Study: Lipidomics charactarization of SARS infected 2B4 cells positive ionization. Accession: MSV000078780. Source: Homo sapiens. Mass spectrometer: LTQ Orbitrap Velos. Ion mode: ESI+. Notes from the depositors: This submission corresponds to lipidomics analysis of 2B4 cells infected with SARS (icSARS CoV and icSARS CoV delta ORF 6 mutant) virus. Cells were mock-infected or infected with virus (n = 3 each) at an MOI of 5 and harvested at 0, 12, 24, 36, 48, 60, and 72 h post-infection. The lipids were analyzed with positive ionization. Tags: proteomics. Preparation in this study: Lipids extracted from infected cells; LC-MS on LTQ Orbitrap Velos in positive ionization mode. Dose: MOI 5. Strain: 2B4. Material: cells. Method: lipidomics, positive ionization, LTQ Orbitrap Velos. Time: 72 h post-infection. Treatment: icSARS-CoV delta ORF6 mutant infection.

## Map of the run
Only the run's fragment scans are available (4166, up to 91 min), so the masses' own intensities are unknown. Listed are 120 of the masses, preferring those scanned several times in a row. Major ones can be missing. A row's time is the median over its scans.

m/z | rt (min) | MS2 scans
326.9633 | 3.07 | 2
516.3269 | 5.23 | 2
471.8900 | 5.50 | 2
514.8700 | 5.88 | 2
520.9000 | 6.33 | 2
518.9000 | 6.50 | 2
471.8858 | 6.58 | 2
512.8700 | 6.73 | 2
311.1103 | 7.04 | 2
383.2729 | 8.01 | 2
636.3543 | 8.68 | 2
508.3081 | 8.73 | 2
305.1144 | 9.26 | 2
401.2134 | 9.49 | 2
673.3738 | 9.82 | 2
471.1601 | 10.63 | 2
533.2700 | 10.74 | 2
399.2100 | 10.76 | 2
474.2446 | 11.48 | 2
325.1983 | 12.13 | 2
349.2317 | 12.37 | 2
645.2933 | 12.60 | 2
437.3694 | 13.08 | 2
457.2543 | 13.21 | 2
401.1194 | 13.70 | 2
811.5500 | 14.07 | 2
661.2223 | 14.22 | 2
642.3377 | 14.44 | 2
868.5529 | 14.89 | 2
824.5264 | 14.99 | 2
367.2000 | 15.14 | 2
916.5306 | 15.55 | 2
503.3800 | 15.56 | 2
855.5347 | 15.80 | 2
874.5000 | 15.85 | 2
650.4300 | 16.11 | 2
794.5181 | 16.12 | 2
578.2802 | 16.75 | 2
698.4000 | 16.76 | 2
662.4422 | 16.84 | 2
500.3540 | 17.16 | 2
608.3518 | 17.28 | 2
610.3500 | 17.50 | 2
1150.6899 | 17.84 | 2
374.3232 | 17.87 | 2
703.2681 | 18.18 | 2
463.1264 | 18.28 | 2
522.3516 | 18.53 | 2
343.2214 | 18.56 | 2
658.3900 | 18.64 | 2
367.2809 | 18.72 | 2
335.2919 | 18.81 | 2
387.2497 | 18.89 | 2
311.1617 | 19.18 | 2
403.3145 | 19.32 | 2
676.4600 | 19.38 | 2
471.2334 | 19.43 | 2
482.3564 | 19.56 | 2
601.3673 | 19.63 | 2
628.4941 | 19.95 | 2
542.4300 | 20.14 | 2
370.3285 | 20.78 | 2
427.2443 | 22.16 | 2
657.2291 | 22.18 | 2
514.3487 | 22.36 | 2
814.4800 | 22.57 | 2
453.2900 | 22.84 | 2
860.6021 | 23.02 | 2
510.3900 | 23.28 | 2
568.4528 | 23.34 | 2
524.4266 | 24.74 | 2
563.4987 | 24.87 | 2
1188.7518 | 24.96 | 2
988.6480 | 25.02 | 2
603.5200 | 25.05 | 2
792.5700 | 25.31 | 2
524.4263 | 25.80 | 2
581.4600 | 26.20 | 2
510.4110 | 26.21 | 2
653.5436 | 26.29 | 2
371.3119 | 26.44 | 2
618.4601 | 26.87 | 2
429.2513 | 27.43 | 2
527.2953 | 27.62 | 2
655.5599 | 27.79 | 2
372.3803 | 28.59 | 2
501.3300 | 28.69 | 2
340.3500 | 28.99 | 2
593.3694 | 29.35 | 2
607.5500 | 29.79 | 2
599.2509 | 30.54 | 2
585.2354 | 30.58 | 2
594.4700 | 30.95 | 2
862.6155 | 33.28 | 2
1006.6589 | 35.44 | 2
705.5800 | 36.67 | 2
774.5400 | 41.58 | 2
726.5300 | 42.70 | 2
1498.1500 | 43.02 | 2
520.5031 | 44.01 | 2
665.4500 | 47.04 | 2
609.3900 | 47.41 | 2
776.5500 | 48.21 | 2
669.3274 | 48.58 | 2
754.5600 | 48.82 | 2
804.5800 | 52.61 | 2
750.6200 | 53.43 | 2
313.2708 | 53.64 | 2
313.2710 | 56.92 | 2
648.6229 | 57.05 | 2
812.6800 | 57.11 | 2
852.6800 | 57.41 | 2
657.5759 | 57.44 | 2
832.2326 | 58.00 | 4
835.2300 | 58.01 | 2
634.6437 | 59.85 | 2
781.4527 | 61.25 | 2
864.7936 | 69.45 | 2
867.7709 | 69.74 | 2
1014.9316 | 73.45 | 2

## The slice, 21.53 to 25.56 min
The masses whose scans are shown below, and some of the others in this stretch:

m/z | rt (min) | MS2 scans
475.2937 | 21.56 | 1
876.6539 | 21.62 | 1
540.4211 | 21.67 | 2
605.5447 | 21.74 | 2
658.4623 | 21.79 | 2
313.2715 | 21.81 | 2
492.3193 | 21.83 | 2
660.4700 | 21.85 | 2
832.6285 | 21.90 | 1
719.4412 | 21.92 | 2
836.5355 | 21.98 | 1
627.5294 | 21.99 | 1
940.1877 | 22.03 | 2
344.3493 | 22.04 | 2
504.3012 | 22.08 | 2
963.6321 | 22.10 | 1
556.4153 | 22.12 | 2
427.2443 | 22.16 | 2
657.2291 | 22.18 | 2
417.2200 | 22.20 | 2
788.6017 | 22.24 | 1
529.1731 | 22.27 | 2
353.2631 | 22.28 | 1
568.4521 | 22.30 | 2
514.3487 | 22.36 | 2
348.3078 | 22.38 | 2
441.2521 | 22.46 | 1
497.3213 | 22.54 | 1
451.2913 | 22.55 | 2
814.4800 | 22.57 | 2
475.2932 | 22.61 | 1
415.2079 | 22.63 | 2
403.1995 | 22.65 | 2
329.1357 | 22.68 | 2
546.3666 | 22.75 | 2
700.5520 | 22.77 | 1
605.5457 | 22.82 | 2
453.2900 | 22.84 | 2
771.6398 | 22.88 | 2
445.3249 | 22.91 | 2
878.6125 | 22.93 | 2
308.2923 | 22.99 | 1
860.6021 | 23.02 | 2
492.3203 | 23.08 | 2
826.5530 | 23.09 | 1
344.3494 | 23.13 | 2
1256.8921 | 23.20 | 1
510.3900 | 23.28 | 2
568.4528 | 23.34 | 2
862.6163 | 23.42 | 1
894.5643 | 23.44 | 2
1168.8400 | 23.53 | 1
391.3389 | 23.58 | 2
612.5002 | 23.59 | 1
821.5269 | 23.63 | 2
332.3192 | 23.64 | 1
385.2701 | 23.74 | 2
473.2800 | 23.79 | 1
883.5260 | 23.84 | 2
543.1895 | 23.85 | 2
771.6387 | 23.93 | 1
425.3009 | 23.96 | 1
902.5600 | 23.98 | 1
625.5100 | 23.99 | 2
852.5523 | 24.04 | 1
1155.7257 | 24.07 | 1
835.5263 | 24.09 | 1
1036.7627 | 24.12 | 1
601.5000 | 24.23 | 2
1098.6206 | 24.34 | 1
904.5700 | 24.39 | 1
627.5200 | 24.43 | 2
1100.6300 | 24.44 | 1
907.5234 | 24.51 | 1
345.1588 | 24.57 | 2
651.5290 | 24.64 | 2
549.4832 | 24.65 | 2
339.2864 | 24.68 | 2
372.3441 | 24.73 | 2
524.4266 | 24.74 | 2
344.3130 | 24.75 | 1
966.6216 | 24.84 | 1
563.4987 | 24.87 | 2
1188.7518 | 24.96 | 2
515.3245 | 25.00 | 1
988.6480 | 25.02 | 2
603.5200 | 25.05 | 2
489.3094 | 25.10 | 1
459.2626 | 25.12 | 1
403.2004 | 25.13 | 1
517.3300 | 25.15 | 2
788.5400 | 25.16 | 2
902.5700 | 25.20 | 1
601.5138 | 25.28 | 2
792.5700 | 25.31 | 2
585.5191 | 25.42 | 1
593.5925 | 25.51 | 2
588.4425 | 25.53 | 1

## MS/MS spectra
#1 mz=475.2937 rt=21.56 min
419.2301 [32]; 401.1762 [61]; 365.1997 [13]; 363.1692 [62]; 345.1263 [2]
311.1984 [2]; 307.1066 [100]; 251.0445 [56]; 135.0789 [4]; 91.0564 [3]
Likely formula C28H43O4P ([M+H]+, ion C28H44O4P+). Class: Organic phosphoric acids and derivatives.
Peaks:
- 419.2301: C24H36O4P+ (loss of C4H8)
- 363.1692: C20H28O4P+
- 307.1066: C16H20O4P+
- 251.0445: C12H12O4P+
Structure candidates for C28H43O4P [M+H]+, most likely first:
- bis(2,4-ditert-butylphenyl) hydrogen phosphate, CC(C)(C)c1ccc(OP(=O)(O)Oc2ccc(C(C)(C)C)cc2C(C)(C)C)c(C(C)(C)C)c1 (0.34)
- none of these (0.66)

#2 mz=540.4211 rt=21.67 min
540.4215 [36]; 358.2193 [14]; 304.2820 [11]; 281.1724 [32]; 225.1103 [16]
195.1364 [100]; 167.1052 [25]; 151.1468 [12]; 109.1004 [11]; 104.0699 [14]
Best ion formula, uncertain: C31H58NO6+.
Peaks:
- 540.4215: C31H58NO6+ precursor
- 358.2193: C18H32NO6+
- 304.2820: C17H38NO3+
- 281.1724: C16H25O4+
- 225.1103: C12H17O4+
- 195.1364: C12H19O2+
- 167.1052: C10H15O2+
- 151.1468: C11H19+
- 109.1004: C8H13+
- 104.0699: C4H10NO2+

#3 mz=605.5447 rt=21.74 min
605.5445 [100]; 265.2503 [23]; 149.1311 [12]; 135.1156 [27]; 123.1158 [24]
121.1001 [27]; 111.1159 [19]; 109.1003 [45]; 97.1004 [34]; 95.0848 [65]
Likely formula C39H74O5 ([M+H-H2O]+, ion C39H73O4+). Class: Glycerolipids.
Peaks:
- 605.5445: C39H73O4+ precursor
- 265.2503: C18H33O+
- 149.1311: C11H17+
- 135.1156: C10H15+
- 123.1158: C9H15+
- 121.1001: C9H13+
- 111.1159: C8H15+
- 109.1003: C8H13+
- 97.1004: C7H13+
- 95.0848: C7H11+

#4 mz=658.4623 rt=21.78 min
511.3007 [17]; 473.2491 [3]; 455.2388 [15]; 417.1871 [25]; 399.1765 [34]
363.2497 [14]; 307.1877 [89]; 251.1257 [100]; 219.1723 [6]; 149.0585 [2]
Likely formula C39H60O7 ([M+NH4]+, ion C39H64NO7+).
Peaks:
- 417.1871: C23H29O7+
- 363.2497: C22H35O4+
- 307.1877: C18H27O4+
- 251.1257: C14H19O4+
- 219.1723: C15H23O+
Structure candidates for C39H60O7 [M+NH4]+, most likely first:
- CC(CO)(COC(=O)CCc1cc(C(C)(C)C)c(O)c(C(C)(C)C)c1)COC(=O)CCc1cc(C(C)(C)C)c(O)c(C(C)(C)C)c1 (in silico) (0.16)
- none of these (0.84)

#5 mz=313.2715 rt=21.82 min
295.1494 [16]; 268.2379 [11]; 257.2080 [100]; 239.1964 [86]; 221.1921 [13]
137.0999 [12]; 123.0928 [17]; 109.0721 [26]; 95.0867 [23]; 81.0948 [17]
Best ion formula, uncertain: C19H37O3+. Some main peaks are unassigned, so the spectrum may be mixed.

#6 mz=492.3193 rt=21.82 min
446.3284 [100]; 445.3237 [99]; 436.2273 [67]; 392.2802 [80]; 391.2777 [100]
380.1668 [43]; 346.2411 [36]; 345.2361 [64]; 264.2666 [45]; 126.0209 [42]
Best ion formula, uncertain: C28H47NO4P+. This ion alone may not settle the call.

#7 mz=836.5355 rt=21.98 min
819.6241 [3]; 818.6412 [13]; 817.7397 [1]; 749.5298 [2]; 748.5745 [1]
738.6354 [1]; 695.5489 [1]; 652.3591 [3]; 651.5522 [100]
Composition C46H79NO10P+; not identified further. Class: Glycerophospholipids. A better scan would help confirm this.
Peaks:
- 651.5522: C40H75O6+

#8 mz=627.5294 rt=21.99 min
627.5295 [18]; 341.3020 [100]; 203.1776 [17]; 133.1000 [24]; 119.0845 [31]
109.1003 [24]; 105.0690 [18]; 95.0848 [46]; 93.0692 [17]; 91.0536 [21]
Likely formula C41H72O5 ([M+H-H2O]+, ion C41H71O4+).
Peaks:
- 627.5295: C41H71O4+ precursor
- 341.3020: C21H41O3+
- 203.1776: C15H23+
- 133.1000: C10H13+
- 119.0845: C9H11+
- 109.1003: C8H13+
- 105.0690: C8H9+
- 95.0848: C7H11+
- 93.0692: C7H9+
- 91.0536: C7H7+

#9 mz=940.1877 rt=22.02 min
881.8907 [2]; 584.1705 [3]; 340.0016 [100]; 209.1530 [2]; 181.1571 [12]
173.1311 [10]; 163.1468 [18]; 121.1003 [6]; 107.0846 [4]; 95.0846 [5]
By mass alone: 173.1311 C13H17+, 163.1468 C12H19+, 121.1003 C9H13+, 95.0846 C7H11+. No formula scored well. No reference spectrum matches.

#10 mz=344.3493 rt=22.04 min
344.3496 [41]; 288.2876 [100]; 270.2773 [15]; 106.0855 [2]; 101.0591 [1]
Best ion formula, uncertain: C21H46NO2+.
Peaks:
- 344.3496: C21H46NO2+ precursor
- 288.2876: C17H38NO2+ (loss of C4H8)
- 270.2773: C17H36NO+ (loss of C4H10O)

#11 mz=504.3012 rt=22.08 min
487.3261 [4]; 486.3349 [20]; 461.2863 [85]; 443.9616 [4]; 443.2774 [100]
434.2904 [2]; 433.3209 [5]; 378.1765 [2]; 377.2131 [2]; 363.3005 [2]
Composition C23H48NNaO7P+; not identified further. A better scan would help confirm this.

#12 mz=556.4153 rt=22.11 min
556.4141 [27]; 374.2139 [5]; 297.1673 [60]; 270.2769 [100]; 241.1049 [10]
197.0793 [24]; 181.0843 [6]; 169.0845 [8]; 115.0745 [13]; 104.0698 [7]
Level 4: C31H57NO7 | [M+H]+.
Peaks:
- 556.4141: C31H58NO7+ precursor
- 374.2139: C18H32NO7+
- 297.1673: C16H25O5+
- 270.2769: C17H36NO+
- 241.1049: C12H17O5+
- 197.0793: C10H13O4+
- 181.0843: C10H13O3+
- 169.0845: C9H13O3+
- 115.0745: C6H11O2+
- 104.0698: C4H10NO2+

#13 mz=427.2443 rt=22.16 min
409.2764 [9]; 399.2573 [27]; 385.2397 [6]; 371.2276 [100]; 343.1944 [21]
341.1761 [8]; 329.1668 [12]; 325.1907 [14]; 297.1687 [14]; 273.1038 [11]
Composition C26H35O5+; not identified further. A better scan would help confirm this. Some main peaks are unassigned, so the spectrum may be mixed.

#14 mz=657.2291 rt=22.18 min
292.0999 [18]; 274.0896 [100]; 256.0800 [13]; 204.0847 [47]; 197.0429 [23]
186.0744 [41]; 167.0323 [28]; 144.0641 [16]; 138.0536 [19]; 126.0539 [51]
Level 2: 3'-SLN | C25H42N2O19 | [M+H-H2O]+ | CC(=O)NC1C(O)OC(CO)C(OC2OC(CO)C(O)C(OC3(C(=O)O)CC(O)C(NC(C)=O)C(C(O)C(O)CO)O3)C2O)C1O A positional isomer or stereoisomer could give the same spectrum. Compound class: Organic oxygen compounds / Organooxygen compounds.
Peaks:
- 292.0999: C11H18NO8+
- 274.0896: C11H16NO7+
- 256.0800: C11H14NO6+
- 204.0847: C8H14NO5+
- 197.0429: C9H9O5+
- 186.0744: C8H12NO4+
- 167.0323: C8H7O4+
- 144.0641: C6H10NO3+
- 138.0536: C7H8NO2+
- 126.0539: C6H8NO2+

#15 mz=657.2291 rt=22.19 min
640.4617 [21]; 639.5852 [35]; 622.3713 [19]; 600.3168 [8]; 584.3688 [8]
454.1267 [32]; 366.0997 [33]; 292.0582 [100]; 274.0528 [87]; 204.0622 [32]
Likely formula C25H42N2O19 ([M+H-H2O]+, ion C25H41N2O18+). Class: Organooxygen compounds. A better scan would help confirm this.
Peaks:
- 454.1267: C17H26O14+•
- 366.0997: C13H20NO11+
- 292.0582: C17H10NO4+
- 274.0528: C10H12NO8+
Structure candidates for C25H42N2O19 [M+H-H2O]+, most likely first:
- Adgggg, CC(=O)NC1C(O)CC(OC2C(O)C(CO)OC(OC3C(O)C(CO)OC(O)C3NC(C)=O)C2O)(C(=O)O)OC1C(O)C(O)CO (0.26)
- CC(=O)NC1C(O)CC(OC2C(O)C(CO)OC(OC3C(O)C(O)OC(CO)C3O)C2NC(C)=O)(C(=O)O)OC1C(O)C(O)CO (0.06)
- CC(=O)NC1C(O)CC(OC2C(O)C(CO)OC(OC3C(CO)OC(O)C(O)C3O)C2NC(C)=O)(C(=O)O)OC1C(O)C(O)CO (0.05)
- 3-Sialyl-N-acetyllactosamine, CC(=O)NC1OC(CO)C(OC2OC(CO)C(O)C(OC3(C(=O)O)CC(O)C(NC(C)=O)C(C(O)C(O)CO)O3)C2O)C(O)C1O (0.04)
- beta-Galp-(1->3)-[beta-Neup5Ac-(2->6)]-GalpNAc, CC(=O)NC1C(O)CC(OCC2OC(O)C(NC(C)=O)C(OC3OC(CO)C(O)C(O)C3O)C2O)(C(=O)O)OC1C(O)C(O)CO (0.04)
- none of these (0.55)

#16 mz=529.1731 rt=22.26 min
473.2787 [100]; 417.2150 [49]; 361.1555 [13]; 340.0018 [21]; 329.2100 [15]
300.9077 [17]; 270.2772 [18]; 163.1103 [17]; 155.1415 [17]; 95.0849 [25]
By mass alone: 163.1103 C11H15O+, 155.1415 C10H19O+, 95.0849 C7H11+. No formula scored well. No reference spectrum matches.

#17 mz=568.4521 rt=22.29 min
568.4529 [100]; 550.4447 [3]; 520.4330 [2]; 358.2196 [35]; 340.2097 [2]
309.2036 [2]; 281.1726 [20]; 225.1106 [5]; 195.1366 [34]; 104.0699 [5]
Best ion formula, uncertain: C33H62NO6+.
Peaks:
- 568.4529: C33H62NO6+ precursor
- 520.4330: C32H58NO4+ (loss of CH4O2)
- 358.2196: C18H32NO6+
- 340.2097: C18H30NO5+
- 309.2036: C18H29O4+
- 281.1726: C16H25O4+
- 225.1106: C12H17O4+
- 195.1366: C12H19O2+
- 104.0699: C4H10NO2+

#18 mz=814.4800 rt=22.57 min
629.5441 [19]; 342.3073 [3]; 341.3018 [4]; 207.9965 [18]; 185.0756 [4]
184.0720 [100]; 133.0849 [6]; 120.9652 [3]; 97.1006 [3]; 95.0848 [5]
By mass alone: 133.0849 C6H13O3+, 95.0848 C7H11+. No formula scored well. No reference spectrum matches.

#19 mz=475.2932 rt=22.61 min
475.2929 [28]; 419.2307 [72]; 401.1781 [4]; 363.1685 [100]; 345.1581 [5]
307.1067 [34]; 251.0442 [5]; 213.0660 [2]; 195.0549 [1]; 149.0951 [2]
Likely formula C28H43O4P ([M+H]+, ion C28H44O4P+). Class: Organic phosphoric acids and derivatives.
Peaks:
- 475.2929: C28H44O4P+ precursor
- 419.2307: C24H36O4P+ (loss of C4H8)
- 363.1685: C20H28O4P+
- 345.1581: C20H26O3P+
- 307.1067: C16H20O4P+
- 251.0442: C12H12O4P+
Structure candidates for C28H43O4P [M+H]+, most likely first:
- bis(2,4-ditert-butylphenyl) hydrogen phosphate, CC(C)(C)c1ccc(OP(=O)(O)Oc2ccc(C(C)(C)C)cc2C(C)(C)C)c(C(C)(C)C)c1 (0.35)
- none of these (0.65)

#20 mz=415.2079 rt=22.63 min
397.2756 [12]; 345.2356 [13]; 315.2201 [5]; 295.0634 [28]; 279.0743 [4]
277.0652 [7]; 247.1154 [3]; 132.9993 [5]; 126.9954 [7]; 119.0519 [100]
Best ion formula, uncertain: C24H31O6+. A better scan would help confirm this. Some main peaks are unassigned, so the spectrum may be mixed.

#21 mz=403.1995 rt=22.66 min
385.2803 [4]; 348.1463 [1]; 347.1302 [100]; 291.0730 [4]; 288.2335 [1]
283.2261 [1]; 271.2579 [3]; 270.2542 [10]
Best ion formula, uncertain: C23H32O4P+. A better scan would help confirm this. Some main peaks are unassigned, so the spectrum may be mixed.

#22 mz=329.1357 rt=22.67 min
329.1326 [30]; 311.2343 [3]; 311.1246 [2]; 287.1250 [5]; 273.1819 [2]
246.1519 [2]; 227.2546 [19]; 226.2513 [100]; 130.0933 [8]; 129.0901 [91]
Best ion formula, uncertain: C19H21O5+. A better scan would help confirm this.

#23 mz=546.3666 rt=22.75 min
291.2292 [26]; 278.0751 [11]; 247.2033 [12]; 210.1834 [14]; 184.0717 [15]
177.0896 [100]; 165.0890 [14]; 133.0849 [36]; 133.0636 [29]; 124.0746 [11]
By mass alone: 133.0849 C6H13O3+, 124.0746 C7H10NO+. Possible markers: 133.0849 (polyethylene glycol unit). No formula scored well. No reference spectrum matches.

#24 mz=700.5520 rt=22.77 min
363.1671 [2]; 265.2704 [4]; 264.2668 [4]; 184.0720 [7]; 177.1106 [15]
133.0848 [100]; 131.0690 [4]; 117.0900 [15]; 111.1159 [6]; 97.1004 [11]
Likely formula C36H74O11 ([M+NH4]+, ion C36H78NO11+). Class: Organooxygen compounds.
Peaks:
- 177.1106: C8H17O4+
- 133.0848: C6H13O3+
- 131.0690: C6H11O3+
- 117.0900: C6H13O2+
- 111.1159: C8H15+
- 97.1004: C7H13+
Structure candidates for C36H74O11 [M+NH4]+, most likely first:
- CCCCCCCCCCCCCCCCOCCOCCOCCOCCOCCOCCOCCOCCOCCOCCO (0.50)
- none of these (0.50)

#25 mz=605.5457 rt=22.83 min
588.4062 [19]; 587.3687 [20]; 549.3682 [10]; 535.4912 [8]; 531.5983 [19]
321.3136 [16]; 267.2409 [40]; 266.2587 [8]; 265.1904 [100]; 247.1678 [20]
Composition C39H73O4+; not identified further. A better scan would help confirm this.

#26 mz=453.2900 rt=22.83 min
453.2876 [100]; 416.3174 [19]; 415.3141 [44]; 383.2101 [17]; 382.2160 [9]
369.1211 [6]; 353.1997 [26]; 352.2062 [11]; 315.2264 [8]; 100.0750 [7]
By mass alone: 100.0750 C5H10NO+. No formula scored well. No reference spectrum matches.

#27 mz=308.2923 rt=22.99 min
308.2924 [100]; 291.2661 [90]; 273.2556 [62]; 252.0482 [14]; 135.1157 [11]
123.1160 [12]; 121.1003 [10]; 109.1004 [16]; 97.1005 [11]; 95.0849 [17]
Composition C20H38NO+; not identified further.
Peaks:
- 308.2924: C20H38NO+ precursor
- 291.2661: C20H35O+ (loss of NH3)
- 273.2556: C20H33+ (loss of H2O + NH3)
- 135.1157: C10H15+
- 123.1160: C9H15+
- 121.1003: C9H13+
- 109.1004: C8H13+
- 97.1005: C7H13+
- 95.0849: C7H11+

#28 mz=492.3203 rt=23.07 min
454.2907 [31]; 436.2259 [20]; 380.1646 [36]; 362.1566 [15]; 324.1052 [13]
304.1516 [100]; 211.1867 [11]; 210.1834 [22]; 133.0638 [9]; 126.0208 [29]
No formula scored well. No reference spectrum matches.

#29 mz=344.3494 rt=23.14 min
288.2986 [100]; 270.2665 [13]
Composition C21H46NO2+; not identified further. A better scan would help confirm this. Some main peaks are unassigned, so the spectrum may be mixed.

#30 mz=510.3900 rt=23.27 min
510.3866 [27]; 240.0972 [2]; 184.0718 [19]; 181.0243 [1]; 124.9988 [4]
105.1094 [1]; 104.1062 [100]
Probably LPC O-18:0, C26H56NO6P, as [M+H]+.
Peaks:
- 510.3866: C26H57NO6P+ precursor
- 184.0718: C5H15NO4P+
- 104.1062: C5H14NO+

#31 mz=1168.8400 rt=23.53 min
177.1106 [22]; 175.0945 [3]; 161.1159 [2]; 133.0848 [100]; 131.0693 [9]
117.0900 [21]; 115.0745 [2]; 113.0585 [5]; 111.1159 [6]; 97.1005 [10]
Likely formula C58H118O21 ([M+NH4]+, ion C58H122NO21+).
Peaks:
- 177.1106: C8H17O4+
- 133.0848: C6H13O3+
- 131.0693: C6H11O3+
- 117.0900: C6H13O2+
- 113.0585: C6H9O2+
- 111.1159: C8H15+
- 97.1005: C7H13+
Structure candidates for C58H118O21 [M+NH4]+, most likely first:
- CCCCCCCCCCCCCCCCCCOCCOCCOCCOCCOCCOCCOCCOCCOCCOCCOCCOCCOCCOCCOCCOCCOCCOCCOCCOCCO (0.49)
- none of these (0.51)

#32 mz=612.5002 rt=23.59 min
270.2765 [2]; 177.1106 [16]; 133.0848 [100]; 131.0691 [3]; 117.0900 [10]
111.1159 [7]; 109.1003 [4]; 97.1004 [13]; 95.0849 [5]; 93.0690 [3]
Likely formula C32H66O9 ([M+NH4]+, ion C32H70NO9+). Class: Organooxygen compounds.
Peaks:
- 117.0900: C6H13O2+
- 111.1159: C8H15+
- 97.1004: C7H13+
- 95.0849: C7H11+
Structure candidates for C32H66O9 [M+NH4]+, most likely first:
- CCCCCCCCCCCCCCCCOCCOCCOCCOCCOCCOCCOCCOCCO (0.50)
- none of these (0.50)

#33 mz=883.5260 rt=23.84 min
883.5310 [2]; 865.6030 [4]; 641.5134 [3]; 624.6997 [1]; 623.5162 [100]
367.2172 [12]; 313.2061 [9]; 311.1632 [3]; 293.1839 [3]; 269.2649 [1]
Probably PI 38:6, C47H79O13P, as [M+H]+. A better scan would help confirm this.
Peaks:
- 883.5310: C47H80O13P+ precursor
- 623.5162: C45H67O+

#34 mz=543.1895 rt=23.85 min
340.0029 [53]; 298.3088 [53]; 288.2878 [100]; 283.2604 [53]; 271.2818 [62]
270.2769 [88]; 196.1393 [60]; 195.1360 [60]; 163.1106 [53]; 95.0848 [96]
By mass alone: 163.1106 C11H15O+, 95.0848 C7H11+. No formula scored well. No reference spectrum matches.

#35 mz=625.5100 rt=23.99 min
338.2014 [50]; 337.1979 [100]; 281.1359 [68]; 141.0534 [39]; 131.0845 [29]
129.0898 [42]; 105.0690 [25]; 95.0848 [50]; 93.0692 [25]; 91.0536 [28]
By mass alone: 141.0534 C7H9O3+, 131.0845 C10H11+, 129.0898 C7H13O2+, 105.0690 C8H9+, 95.0848 C7H11+, 93.0692 C7H9+, 91.0536 C7H7+. Possible markers: 91.0536 (benzyl or tropylium). Candidate ion formulas, none certain: C36H69N2O6+, score 0.49. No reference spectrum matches.

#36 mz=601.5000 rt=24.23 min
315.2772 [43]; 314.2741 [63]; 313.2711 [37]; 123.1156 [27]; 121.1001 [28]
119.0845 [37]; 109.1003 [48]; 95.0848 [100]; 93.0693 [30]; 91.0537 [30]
By mass alone: 123.1156 C9H15+, 121.1001 C9H13+, 119.0845 C9H11+, 109.1003 C8H13+, 95.0848 C7H11+, 93.0693 C7H9+, 91.0537 C7H7+. Possible markers: 91.0537 (benzyl or tropylium). No formula scored well. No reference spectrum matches.

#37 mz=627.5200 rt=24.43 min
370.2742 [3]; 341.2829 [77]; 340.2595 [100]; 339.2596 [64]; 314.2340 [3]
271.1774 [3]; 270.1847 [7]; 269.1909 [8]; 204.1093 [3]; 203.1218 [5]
Best ion formula, uncertain: C41H69O4+. What was isolated is the M+2 isotope of that ion.

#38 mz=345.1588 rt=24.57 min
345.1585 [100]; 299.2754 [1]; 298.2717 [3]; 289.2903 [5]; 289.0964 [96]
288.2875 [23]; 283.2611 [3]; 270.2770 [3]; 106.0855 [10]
Mass differences fit C4H8 to 289.0964. By mass alone: 106.0855 C4H12NO2+. No formula scored well. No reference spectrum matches.

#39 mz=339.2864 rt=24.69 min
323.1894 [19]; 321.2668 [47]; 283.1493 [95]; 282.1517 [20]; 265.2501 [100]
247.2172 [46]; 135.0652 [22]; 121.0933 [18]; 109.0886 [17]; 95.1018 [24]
Best ion formula, uncertain: C21H39O3+. Some main peaks are unassigned, so the spectrum may be mixed.

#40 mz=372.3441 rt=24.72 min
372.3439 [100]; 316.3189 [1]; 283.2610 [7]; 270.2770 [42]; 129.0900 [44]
Best ion formula, uncertain: C22H46NO3+.
Peaks:
- 372.3439: C22H46NO3+ precursor
- 283.2610: C18H35O2+ (loss of C4H11NO)
- 270.2770: C17H36NO+
- 129.0900: C7H13O2+

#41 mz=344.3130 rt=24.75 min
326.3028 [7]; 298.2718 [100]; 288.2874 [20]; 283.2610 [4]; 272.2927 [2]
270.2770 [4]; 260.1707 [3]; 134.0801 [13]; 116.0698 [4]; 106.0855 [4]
Likely formula C20H41NO3 ([M+H]+, ion C20H42NO3+).
Peaks:
- 326.3028: C20H40NO2+ (loss of H2O)
- 298.2718: C18H36NO2+ (loss of C2H6O)
- 288.2874: C17H38NO2+ (loss of C3H4O)
- 134.0801: C5H12NO3+
- 116.0698: C5H10NO2+
- 106.0855: C4H12NO2+
Structure candidates for C20H41NO3 [M+H]+, most likely first:
- CCCCCCCCCCCCCCCCNC(C(=O)O)C(C)O (0.17)
- none of these (0.83)

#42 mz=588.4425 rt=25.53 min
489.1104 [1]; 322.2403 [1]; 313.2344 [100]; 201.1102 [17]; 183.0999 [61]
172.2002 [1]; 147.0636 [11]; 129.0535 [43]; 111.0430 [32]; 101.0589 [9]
Likely formula C32H58O8 ([M+NH4]+, ion C32H62NO8+).
Peaks:
- 313.2344: C18H33O4+
- 201.1102: C10H17O4+
- 183.0999: C10H15O3+
- 147.0636: C6H11O4+
- 129.0535: C6H9O3+
- 111.0430: C6H7O2+
- 101.0589: C5H9O2+

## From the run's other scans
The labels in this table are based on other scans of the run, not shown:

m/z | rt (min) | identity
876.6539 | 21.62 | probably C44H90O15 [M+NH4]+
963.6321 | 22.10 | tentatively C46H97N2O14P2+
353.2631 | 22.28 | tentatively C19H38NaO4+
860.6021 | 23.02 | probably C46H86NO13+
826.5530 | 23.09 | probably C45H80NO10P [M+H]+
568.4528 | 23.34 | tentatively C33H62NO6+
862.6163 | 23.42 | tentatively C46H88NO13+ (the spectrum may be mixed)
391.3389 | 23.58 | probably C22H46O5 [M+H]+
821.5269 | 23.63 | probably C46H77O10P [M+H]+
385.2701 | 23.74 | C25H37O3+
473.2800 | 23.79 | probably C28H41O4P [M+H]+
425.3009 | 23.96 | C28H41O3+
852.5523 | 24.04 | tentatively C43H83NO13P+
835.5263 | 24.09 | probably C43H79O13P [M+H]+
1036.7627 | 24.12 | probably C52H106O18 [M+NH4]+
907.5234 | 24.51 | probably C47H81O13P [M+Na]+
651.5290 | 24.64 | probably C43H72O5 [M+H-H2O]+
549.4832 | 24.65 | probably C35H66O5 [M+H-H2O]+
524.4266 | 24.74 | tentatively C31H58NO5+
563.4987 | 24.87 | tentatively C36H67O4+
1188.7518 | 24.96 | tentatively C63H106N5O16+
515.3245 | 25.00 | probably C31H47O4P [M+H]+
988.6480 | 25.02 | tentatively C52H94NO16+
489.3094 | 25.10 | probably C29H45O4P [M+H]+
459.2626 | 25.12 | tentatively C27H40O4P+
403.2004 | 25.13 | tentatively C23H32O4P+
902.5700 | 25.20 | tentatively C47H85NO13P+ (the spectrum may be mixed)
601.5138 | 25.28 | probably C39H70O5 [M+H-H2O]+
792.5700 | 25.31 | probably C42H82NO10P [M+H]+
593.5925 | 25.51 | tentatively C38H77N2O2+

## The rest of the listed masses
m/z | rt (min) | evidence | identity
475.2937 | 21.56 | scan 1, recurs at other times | probably C28H43O4P [M+H]+ (perhaps background, or a peak's tail)
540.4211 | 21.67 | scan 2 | tentatively C31H58NO6+
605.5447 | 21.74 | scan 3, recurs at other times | probably C39H74O5 [M+H-H2O]+ (perhaps background, or a peak's tail)
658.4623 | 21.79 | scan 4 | probably C39H60O7 [M+NH4]+
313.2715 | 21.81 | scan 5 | tentatively C19H37O3+ (the spectrum may be mixed)
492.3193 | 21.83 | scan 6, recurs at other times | tentatively C28H47NO4P+ (perhaps background, or a peak's tail)
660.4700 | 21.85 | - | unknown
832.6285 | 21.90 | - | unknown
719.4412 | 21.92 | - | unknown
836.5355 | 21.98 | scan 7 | probably C46H79NO10P+
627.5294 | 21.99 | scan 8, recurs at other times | probably C41H72O5 [M+H-H2O]+ (perhaps background, or a peak's tail)
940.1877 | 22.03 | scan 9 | unknown
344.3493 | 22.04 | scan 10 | tentatively C21H46NO2+
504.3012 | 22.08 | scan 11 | probably C23H48NNaO7P+
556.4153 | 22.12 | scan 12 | probably C31H57NO7 [M+H]+
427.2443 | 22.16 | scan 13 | probably C26H35O5+ (the spectrum may be mixed)
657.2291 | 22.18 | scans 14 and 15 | putatively 3'-SLN or an isomer, C25H42N2O19 [M+H-H2O]+
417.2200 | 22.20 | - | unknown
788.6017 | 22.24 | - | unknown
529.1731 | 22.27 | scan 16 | unknown
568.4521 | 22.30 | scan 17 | tentatively C33H62NO6+
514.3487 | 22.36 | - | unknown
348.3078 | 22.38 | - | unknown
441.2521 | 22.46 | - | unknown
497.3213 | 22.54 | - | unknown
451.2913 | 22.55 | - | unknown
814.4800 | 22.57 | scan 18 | unknown
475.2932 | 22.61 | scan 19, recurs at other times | probably C28H43O4P [M+H]+ (perhaps background, or a peak's tail)
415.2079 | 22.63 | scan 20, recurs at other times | tentatively C24H31O6+ (the spectrum may be mixed) (perhaps background, or a peak's tail)
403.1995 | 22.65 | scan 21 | tentatively C23H32O4P+ (the spectrum may be mixed)
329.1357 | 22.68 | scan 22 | tentatively C19H21O5+
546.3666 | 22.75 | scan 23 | unknown
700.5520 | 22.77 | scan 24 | probably C36H74O11 [M+NH4]+
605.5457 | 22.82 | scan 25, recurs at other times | probably C39H73O4+ (perhaps background, or a peak's tail)
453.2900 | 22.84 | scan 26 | unknown
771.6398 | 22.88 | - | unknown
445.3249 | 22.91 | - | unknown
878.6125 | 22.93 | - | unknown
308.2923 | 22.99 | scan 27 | C20H38NO+
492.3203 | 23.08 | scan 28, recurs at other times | unknown (perhaps background, or a peak's tail)
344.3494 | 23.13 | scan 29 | probably C21H46NO2+ (the spectrum may be mixed)
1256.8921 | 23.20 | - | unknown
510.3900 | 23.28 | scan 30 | likely LPC O-18:0, C26H56NO6P [M+H]+
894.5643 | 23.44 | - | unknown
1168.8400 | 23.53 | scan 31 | probably C58H118O21 [M+NH4]+
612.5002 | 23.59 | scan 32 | probably C32H66O9 [M+NH4]+
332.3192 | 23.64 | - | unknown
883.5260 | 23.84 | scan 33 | likely PI 38:6, C47H79O13P [M+H]+
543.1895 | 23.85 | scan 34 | unknown
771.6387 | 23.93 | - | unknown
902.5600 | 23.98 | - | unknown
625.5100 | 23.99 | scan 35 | unknown
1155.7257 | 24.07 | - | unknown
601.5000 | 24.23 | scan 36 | unknown
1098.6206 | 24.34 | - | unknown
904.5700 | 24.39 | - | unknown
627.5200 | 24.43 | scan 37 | perhaps an isotope peak of C41H69O4+
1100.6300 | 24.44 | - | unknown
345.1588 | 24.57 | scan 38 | unknown
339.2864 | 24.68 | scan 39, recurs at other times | tentatively C21H39O3+ (the spectrum may be mixed) (perhaps background, or a peak's tail)
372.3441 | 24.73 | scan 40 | tentatively C22H46NO3+
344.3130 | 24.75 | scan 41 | probably C20H41NO3 [M+H]+
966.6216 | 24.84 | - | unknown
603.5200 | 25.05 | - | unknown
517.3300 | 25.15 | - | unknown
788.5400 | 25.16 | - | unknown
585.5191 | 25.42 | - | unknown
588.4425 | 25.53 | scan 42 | probably C32H58O8 [M+NH4]+